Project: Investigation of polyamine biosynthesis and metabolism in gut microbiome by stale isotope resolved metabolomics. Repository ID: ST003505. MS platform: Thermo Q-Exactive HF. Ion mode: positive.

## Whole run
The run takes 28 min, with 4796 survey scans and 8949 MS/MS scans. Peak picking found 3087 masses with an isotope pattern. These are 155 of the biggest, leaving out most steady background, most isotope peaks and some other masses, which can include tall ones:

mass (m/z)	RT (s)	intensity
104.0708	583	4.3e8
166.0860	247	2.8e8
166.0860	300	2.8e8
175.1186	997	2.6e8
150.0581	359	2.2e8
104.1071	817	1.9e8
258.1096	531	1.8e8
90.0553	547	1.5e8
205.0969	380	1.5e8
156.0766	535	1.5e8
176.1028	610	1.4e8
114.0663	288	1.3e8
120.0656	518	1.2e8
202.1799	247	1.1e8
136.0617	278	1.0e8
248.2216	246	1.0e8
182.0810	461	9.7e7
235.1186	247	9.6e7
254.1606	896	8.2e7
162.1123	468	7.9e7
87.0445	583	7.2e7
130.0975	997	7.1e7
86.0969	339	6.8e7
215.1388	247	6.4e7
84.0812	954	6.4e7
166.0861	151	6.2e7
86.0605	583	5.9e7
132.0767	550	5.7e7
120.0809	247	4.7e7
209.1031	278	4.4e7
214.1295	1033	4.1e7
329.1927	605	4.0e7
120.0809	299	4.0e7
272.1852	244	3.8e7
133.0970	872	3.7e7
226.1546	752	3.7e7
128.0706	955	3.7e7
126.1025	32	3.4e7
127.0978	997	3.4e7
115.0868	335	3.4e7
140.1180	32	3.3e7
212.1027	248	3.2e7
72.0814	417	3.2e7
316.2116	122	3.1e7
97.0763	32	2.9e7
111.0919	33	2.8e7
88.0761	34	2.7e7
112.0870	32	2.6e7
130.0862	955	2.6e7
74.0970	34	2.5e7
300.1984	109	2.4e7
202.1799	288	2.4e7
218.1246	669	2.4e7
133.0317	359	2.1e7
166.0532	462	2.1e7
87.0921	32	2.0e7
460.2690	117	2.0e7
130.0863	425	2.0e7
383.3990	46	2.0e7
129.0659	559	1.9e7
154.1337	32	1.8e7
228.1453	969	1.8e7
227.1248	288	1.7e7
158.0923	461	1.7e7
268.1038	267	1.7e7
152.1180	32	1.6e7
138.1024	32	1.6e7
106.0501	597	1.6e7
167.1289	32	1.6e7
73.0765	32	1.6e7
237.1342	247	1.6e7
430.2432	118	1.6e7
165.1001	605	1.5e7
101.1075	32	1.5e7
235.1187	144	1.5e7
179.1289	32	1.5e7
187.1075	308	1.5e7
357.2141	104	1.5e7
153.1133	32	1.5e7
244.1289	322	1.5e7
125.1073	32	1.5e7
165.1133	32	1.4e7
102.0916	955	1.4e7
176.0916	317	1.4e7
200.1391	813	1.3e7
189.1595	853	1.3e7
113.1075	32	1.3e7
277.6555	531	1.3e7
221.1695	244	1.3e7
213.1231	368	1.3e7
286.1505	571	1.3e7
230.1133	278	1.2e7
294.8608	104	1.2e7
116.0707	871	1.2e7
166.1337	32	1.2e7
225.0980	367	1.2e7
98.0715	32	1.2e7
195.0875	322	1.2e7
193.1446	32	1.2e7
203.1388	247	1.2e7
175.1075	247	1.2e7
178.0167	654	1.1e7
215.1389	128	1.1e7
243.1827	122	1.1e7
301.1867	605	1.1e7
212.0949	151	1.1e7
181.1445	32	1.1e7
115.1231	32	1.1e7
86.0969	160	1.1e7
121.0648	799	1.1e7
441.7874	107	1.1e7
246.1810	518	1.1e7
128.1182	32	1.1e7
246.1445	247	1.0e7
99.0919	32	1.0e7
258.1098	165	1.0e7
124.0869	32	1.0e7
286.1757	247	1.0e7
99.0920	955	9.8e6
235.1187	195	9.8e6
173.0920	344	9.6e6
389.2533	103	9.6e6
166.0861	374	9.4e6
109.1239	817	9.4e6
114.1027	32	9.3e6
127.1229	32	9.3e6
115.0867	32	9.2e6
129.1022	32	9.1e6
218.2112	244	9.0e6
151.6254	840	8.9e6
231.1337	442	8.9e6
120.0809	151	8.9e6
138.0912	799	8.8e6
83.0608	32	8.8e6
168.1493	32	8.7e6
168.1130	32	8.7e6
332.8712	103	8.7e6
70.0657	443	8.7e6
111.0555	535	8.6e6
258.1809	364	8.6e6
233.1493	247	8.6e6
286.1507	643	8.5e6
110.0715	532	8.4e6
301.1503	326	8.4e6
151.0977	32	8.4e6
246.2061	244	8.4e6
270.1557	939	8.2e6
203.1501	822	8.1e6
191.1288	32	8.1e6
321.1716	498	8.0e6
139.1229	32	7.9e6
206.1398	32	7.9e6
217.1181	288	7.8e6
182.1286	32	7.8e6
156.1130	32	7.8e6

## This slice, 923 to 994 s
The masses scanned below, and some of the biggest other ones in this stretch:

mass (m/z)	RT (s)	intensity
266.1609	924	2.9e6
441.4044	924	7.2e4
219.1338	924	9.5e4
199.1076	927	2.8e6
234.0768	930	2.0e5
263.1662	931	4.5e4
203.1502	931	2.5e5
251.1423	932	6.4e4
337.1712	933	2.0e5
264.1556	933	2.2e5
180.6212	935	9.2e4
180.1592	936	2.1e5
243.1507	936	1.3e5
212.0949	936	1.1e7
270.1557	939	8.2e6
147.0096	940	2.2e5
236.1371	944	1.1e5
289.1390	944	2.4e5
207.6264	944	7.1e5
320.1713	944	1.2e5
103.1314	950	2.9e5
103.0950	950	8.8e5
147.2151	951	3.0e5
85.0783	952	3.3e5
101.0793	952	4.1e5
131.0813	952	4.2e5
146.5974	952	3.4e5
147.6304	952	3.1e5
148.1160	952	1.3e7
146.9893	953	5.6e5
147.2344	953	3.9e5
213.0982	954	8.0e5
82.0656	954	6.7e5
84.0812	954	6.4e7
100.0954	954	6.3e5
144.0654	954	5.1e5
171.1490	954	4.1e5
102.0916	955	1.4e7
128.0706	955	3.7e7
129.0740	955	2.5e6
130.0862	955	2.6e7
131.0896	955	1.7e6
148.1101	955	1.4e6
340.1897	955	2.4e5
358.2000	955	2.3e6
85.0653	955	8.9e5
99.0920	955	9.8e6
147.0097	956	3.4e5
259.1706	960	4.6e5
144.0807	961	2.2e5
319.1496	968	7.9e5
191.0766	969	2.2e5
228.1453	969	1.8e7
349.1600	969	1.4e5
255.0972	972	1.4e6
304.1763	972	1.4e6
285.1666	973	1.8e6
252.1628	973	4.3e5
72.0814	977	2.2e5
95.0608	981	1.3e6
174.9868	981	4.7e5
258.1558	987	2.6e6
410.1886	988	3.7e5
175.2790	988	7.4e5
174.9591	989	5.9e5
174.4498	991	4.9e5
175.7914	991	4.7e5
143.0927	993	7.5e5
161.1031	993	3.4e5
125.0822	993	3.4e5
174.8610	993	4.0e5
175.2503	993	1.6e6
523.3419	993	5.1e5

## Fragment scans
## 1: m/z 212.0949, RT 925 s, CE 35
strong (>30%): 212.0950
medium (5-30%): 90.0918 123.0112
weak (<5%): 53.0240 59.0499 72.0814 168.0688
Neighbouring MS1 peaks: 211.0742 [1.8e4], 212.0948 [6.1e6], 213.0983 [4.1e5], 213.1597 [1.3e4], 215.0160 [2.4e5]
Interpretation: The ion is C7H18NO4S+.

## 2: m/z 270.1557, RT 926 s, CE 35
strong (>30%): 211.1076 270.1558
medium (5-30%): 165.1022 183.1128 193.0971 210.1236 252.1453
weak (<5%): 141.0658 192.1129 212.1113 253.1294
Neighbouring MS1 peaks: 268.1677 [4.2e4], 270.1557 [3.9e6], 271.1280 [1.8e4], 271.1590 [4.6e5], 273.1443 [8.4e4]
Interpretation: C11H20N5O3+; most likely C11H19N5O3 as [M+H]+. No structure assigned.

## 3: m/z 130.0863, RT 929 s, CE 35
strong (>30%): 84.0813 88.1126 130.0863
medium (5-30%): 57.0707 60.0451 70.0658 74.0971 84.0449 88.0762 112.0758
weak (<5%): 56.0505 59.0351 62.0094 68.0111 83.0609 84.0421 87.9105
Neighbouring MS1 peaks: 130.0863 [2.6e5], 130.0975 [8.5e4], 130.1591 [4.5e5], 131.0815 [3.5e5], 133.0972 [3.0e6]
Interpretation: The ion is C6H12NO2+.

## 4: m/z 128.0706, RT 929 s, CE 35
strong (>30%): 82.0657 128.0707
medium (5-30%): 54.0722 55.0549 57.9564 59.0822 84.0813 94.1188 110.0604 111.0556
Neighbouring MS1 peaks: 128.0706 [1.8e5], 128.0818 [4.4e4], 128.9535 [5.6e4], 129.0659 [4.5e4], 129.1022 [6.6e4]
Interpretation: The ion is C6H10NO2+.

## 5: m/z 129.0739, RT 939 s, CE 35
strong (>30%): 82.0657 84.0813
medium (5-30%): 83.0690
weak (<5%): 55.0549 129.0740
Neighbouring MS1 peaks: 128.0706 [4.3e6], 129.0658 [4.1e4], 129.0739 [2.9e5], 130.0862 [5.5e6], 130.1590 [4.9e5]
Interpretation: Best ion formula, uncertain: C6H10NO2+. The selected precursor is its M+1 isotope peak. The spectrum may be mixed.

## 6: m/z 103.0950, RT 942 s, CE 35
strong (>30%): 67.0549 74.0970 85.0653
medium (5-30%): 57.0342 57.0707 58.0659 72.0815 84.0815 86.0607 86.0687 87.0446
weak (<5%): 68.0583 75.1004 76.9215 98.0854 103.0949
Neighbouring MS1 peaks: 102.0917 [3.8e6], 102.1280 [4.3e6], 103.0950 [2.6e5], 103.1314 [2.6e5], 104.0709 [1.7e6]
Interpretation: The ion is C5H12NO+. The selected precursor is its M+1 isotope peak. The spectrum may be mixed.

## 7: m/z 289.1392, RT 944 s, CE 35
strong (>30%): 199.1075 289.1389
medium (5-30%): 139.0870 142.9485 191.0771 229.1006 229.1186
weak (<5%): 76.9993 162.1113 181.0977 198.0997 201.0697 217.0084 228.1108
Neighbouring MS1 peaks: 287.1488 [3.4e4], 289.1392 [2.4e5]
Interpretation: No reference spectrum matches. No formula scored well. Losses from the precursor: C2H4O2 to 229.1186. Low-mass fragments fit 139.0870 C7H11N2O+.

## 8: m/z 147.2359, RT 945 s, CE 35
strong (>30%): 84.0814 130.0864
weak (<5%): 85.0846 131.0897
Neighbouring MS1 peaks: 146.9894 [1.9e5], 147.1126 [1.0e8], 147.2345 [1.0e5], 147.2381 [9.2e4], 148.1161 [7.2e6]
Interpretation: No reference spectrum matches. No formula scored well. The spectrum may be mixed.

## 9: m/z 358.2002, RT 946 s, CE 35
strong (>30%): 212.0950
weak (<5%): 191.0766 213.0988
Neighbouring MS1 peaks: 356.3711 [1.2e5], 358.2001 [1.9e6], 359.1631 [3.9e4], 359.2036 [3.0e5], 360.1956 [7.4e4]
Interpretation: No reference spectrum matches. No formula scored well.

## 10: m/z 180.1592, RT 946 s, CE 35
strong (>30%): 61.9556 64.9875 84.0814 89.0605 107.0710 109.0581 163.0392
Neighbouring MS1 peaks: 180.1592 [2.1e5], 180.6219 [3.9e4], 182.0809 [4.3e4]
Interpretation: Best ion formula, uncertain: C8H22NO3+.

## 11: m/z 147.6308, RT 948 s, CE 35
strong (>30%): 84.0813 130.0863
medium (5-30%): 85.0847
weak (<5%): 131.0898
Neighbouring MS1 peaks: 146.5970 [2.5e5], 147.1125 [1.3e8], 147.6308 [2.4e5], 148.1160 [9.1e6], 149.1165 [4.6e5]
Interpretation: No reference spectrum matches. No formula scored well. The spectrum may be mixed.

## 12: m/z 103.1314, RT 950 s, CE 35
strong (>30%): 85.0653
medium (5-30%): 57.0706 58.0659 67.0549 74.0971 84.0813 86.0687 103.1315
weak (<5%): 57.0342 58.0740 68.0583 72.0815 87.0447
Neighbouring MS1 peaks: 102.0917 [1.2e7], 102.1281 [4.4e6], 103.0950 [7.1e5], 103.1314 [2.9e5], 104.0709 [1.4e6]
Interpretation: Best ion formula, uncertain: C6H16N+. The selected precursor is its M+1 isotope peak. The spectrum may be mixed.

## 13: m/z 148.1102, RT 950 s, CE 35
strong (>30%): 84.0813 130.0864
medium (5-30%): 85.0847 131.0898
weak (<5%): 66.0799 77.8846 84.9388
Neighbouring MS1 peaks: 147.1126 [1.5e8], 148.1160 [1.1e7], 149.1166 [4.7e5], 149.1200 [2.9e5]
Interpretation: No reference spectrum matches. No formula scored well. Low-mass fragments fit 84.0813 C5H10N+. Commonly read as 84.0813 (lysine or pipecolate immonium), though other structures fit. The spectrum may be mixed.

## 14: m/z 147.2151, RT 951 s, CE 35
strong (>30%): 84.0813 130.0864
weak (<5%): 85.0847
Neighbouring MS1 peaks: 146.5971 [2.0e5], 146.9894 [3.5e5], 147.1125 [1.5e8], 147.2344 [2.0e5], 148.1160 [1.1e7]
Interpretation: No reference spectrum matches. No formula scored well. The spectrum may be mixed.

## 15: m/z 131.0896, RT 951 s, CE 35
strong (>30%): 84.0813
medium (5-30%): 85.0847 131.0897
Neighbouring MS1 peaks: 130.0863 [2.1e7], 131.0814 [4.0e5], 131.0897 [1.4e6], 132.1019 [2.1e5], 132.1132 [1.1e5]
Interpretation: C6H12NO2+; most likely C6H11NO2 as [M+H]+. No structure assigned. Likely class: Carboxylic acids and derivatives. The selected precursor is its M+1 isotope peak.

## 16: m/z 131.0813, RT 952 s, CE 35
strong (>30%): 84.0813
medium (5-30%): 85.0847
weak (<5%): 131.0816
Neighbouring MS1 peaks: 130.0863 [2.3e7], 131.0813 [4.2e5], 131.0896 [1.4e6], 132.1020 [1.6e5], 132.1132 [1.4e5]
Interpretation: C5H11N2O2+; most likely C5H10N2O2 as [M+H]+. No structure assigned. The spectrum may be mixed.

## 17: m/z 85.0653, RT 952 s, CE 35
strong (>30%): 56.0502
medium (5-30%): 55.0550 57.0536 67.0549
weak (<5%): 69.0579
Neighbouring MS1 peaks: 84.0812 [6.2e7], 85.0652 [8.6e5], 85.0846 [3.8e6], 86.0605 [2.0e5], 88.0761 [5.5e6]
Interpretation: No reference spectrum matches. No formula scored well. Low-mass fragments fit 67.0549 C5H7+, 56.0502 C3H6N+. The spectrum may be mixed.

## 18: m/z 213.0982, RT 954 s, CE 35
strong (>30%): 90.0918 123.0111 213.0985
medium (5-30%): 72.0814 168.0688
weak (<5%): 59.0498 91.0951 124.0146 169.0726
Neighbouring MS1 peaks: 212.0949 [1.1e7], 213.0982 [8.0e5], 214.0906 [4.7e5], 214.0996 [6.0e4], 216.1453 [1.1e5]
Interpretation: The ion is C7H18NO4S+. The selected precursor is its M+1 isotope peak.

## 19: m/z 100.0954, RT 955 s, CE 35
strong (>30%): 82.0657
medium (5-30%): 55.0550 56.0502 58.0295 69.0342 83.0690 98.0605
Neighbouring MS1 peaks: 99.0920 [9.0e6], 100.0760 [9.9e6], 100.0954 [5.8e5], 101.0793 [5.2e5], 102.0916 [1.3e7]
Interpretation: The ion is C5H11N2+. The selected precursor is its M+1 isotope peak. The spectrum may be mixed.

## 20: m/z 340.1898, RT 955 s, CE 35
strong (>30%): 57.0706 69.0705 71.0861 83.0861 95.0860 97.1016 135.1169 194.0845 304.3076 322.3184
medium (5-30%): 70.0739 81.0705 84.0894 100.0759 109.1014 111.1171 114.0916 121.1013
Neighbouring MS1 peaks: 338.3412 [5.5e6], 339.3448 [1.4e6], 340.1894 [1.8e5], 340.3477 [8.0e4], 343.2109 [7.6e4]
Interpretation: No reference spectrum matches. Candidate ion formulas, none certain: C13H30N3O5S+, score 0.17. Low-mass fragments fit 97.1016 C7H13+, 95.0860 C7H11+, 83.0861 C6H11+, 69.0705 C5H9+, 57.0706 C4H9+.

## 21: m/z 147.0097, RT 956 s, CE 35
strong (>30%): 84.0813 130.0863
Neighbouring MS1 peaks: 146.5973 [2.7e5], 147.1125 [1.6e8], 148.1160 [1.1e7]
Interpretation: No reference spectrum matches. No formula scored well. The spectrum may be mixed.

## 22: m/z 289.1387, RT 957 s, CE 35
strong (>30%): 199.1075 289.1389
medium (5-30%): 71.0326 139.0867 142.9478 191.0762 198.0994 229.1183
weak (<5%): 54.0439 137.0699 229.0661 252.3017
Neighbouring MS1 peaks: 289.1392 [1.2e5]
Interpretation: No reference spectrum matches. No formula scored well. Losses from the precursor: C2H4O2 to 229.1183. Low-mass fragments fit 139.0867 C7H11N2O+.

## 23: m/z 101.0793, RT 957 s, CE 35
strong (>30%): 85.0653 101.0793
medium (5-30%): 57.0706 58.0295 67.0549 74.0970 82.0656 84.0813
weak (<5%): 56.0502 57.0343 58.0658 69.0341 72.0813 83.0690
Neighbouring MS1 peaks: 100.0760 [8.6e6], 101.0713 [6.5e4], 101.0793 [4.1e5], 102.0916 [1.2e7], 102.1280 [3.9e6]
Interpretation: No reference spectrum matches. No formula scored well.

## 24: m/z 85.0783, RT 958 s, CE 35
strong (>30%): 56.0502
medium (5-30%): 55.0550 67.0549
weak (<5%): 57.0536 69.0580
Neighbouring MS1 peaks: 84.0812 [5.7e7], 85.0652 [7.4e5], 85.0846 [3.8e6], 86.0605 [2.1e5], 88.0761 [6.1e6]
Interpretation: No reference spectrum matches. No formula scored well. Low-mass fragments fit 56.0502 C3H6N+, 55.0550 C4H7+. The spectrum may be mixed.

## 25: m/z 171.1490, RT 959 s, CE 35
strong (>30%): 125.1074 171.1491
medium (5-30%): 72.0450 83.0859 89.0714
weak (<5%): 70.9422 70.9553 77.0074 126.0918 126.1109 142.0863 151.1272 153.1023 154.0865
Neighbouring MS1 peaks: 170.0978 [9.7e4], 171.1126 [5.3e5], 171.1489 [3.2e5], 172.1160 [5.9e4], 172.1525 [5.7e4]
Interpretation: C9H19N2O+; most likely C9H18N2O as [M+H]+. No structure assigned. The spectrum may be mixed.

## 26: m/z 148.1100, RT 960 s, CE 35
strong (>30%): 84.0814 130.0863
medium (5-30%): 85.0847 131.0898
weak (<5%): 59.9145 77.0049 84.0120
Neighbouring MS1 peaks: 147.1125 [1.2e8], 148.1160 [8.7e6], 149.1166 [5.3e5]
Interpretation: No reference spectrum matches. No formula scored well. Low-mass fragments fit 84.0814 C5H10N+. Commonly read as 84.0814 (lysine or pipecolate immonium), though other structures fit. The spectrum may be mixed.

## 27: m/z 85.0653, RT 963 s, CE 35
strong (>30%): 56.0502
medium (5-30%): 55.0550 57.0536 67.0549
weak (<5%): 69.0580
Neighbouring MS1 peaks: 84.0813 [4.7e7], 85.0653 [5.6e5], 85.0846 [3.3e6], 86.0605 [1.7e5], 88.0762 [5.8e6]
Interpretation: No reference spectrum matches. No formula scored well. Low-mass fragments fit 67.0549 C5H7+, 56.0502 C3H6N+. The spectrum may be mixed.

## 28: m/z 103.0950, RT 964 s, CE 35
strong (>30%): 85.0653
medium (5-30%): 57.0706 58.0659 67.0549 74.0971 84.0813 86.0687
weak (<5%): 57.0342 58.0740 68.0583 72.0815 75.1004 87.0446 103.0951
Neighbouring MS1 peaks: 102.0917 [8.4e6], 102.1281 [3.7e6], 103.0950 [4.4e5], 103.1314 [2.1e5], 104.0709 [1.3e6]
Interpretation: The ion is C5H12NO+. The selected precursor is its M+1 isotope peak.

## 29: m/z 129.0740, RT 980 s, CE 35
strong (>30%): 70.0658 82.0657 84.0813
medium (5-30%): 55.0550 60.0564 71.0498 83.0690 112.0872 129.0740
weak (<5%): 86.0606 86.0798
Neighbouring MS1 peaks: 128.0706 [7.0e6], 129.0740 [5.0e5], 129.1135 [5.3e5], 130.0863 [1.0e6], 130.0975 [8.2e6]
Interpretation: C6H10NO2+; most likely C6H9NO2 as [M+H]+. No structure assigned. The selected precursor is its M+1 isotope peak. The spectrum may be mixed.

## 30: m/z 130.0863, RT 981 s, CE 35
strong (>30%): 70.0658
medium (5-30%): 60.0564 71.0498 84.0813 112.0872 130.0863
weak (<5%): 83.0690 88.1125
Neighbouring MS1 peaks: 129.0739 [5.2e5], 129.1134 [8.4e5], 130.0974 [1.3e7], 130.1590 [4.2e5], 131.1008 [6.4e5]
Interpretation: C6H12NO2+; most likely C6H11NO2 as [M+H]+. No structure assigned. The spectrum may be mixed.

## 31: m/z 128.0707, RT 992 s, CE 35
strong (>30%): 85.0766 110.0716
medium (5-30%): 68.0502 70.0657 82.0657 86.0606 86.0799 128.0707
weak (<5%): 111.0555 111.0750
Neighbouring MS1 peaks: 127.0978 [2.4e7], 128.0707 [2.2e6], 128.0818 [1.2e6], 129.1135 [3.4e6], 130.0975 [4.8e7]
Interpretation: C6H10NO2+; most likely C6H9NO2 as [M+H]+. No structure assigned. Much of the strong signal is not assigned to this ion. The spectrum may be mixed.

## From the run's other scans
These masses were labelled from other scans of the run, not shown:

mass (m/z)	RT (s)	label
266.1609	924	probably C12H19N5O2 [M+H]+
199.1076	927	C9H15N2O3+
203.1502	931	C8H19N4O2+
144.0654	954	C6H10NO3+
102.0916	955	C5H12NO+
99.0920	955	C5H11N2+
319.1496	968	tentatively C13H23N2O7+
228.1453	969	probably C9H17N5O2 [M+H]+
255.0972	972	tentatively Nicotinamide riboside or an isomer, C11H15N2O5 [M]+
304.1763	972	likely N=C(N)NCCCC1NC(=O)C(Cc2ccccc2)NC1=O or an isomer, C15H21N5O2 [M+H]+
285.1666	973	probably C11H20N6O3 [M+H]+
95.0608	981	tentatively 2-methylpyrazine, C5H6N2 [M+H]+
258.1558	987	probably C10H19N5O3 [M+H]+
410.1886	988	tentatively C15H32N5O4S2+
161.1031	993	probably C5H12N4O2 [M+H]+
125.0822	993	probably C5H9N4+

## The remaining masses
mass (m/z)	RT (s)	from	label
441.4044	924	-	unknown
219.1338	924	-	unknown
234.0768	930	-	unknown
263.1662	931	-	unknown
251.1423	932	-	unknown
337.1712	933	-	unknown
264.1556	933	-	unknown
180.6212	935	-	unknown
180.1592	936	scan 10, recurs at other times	tentatively C8H22NO3+ (perhaps background, or a peak's tail)
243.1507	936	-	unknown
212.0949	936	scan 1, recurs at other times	C7H18NO4S+ (perhaps background, or a peak's tail)
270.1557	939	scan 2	probably C11H19N5O3 [M+H]+
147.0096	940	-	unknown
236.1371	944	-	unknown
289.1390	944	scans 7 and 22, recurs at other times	unknown (perhaps background, or a peak's tail)
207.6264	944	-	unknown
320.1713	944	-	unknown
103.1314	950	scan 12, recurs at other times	perhaps an isotope peak of C6H16N+ (perhaps background, or a peak's tail)
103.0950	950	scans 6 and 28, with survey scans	probably an isotope peak of 102.0916
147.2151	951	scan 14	unknown
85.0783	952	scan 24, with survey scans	probably an isotope peak of 84.0812
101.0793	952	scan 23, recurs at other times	unknown (perhaps background, or a peak's tail)
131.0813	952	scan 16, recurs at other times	probably C5H10N2O2 [M+H]+ (the spectrum may be mixed) (perhaps background, or a peak's tail)
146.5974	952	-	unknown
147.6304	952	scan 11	unknown
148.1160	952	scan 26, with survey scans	probably an isotope peak of 147.1125
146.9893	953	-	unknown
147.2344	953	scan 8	unknown
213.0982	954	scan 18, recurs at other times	perhaps an isotope peak of C7H18NO4S+ (perhaps background, or a peak's tail)
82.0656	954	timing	probably an in-source fragment of the molecule that gives 128.0706 (C6H9NO2)
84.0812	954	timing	probably [M+H-H2O]+ of the molecule that gives 102.0916 (C5H11NO)
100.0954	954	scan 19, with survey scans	probably an isotope peak of 99.0920
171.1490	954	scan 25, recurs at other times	probably C9H18N2O [M+H]+ (the spectrum may be mixed) (perhaps background, or a peak's tail)
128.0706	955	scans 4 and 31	probably C6H9NO2 [M+H]+ (the spectrum may be mixed)
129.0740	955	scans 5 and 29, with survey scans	probably an isotope peak of 128.0706
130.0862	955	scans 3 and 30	probably C6H11NO2 [M+H]+ (the spectrum may be mixed)
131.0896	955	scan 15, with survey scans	probably an isotope peak of 130.0862
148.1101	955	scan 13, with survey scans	probably an isotope peak of 147.1125
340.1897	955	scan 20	unknown
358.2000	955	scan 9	unknown
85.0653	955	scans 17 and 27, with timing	probably [M+H-NH3]+ of the molecule that gives 102.0916 (C5H11NO)
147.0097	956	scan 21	unknown
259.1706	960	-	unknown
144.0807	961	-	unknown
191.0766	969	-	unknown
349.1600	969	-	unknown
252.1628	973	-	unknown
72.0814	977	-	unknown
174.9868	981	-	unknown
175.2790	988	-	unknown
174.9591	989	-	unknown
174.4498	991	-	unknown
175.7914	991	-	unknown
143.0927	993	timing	probably [M+H-H2O]+ of the molecule that gives 161.1031 (C5H12N4O2)
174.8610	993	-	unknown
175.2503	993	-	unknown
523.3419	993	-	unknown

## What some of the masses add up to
- At 955 s, 2 masses probably come from one molecule, C6H9NO2: 128.0706 [M+H]+ and 82.0656 fragment.
- At 955 s, 3 masses probably come from one molecule, C5H11NO: 102.0916 [M+H]+, 84.0812 [M+H-H2O]+ and 85.0653 [M+H-NH3]+.
- At 993 s, 2 masses probably come from one molecule, C5H12N4O2: 161.1031 [M+H]+ and 143.0927 [M+H-H2O]+.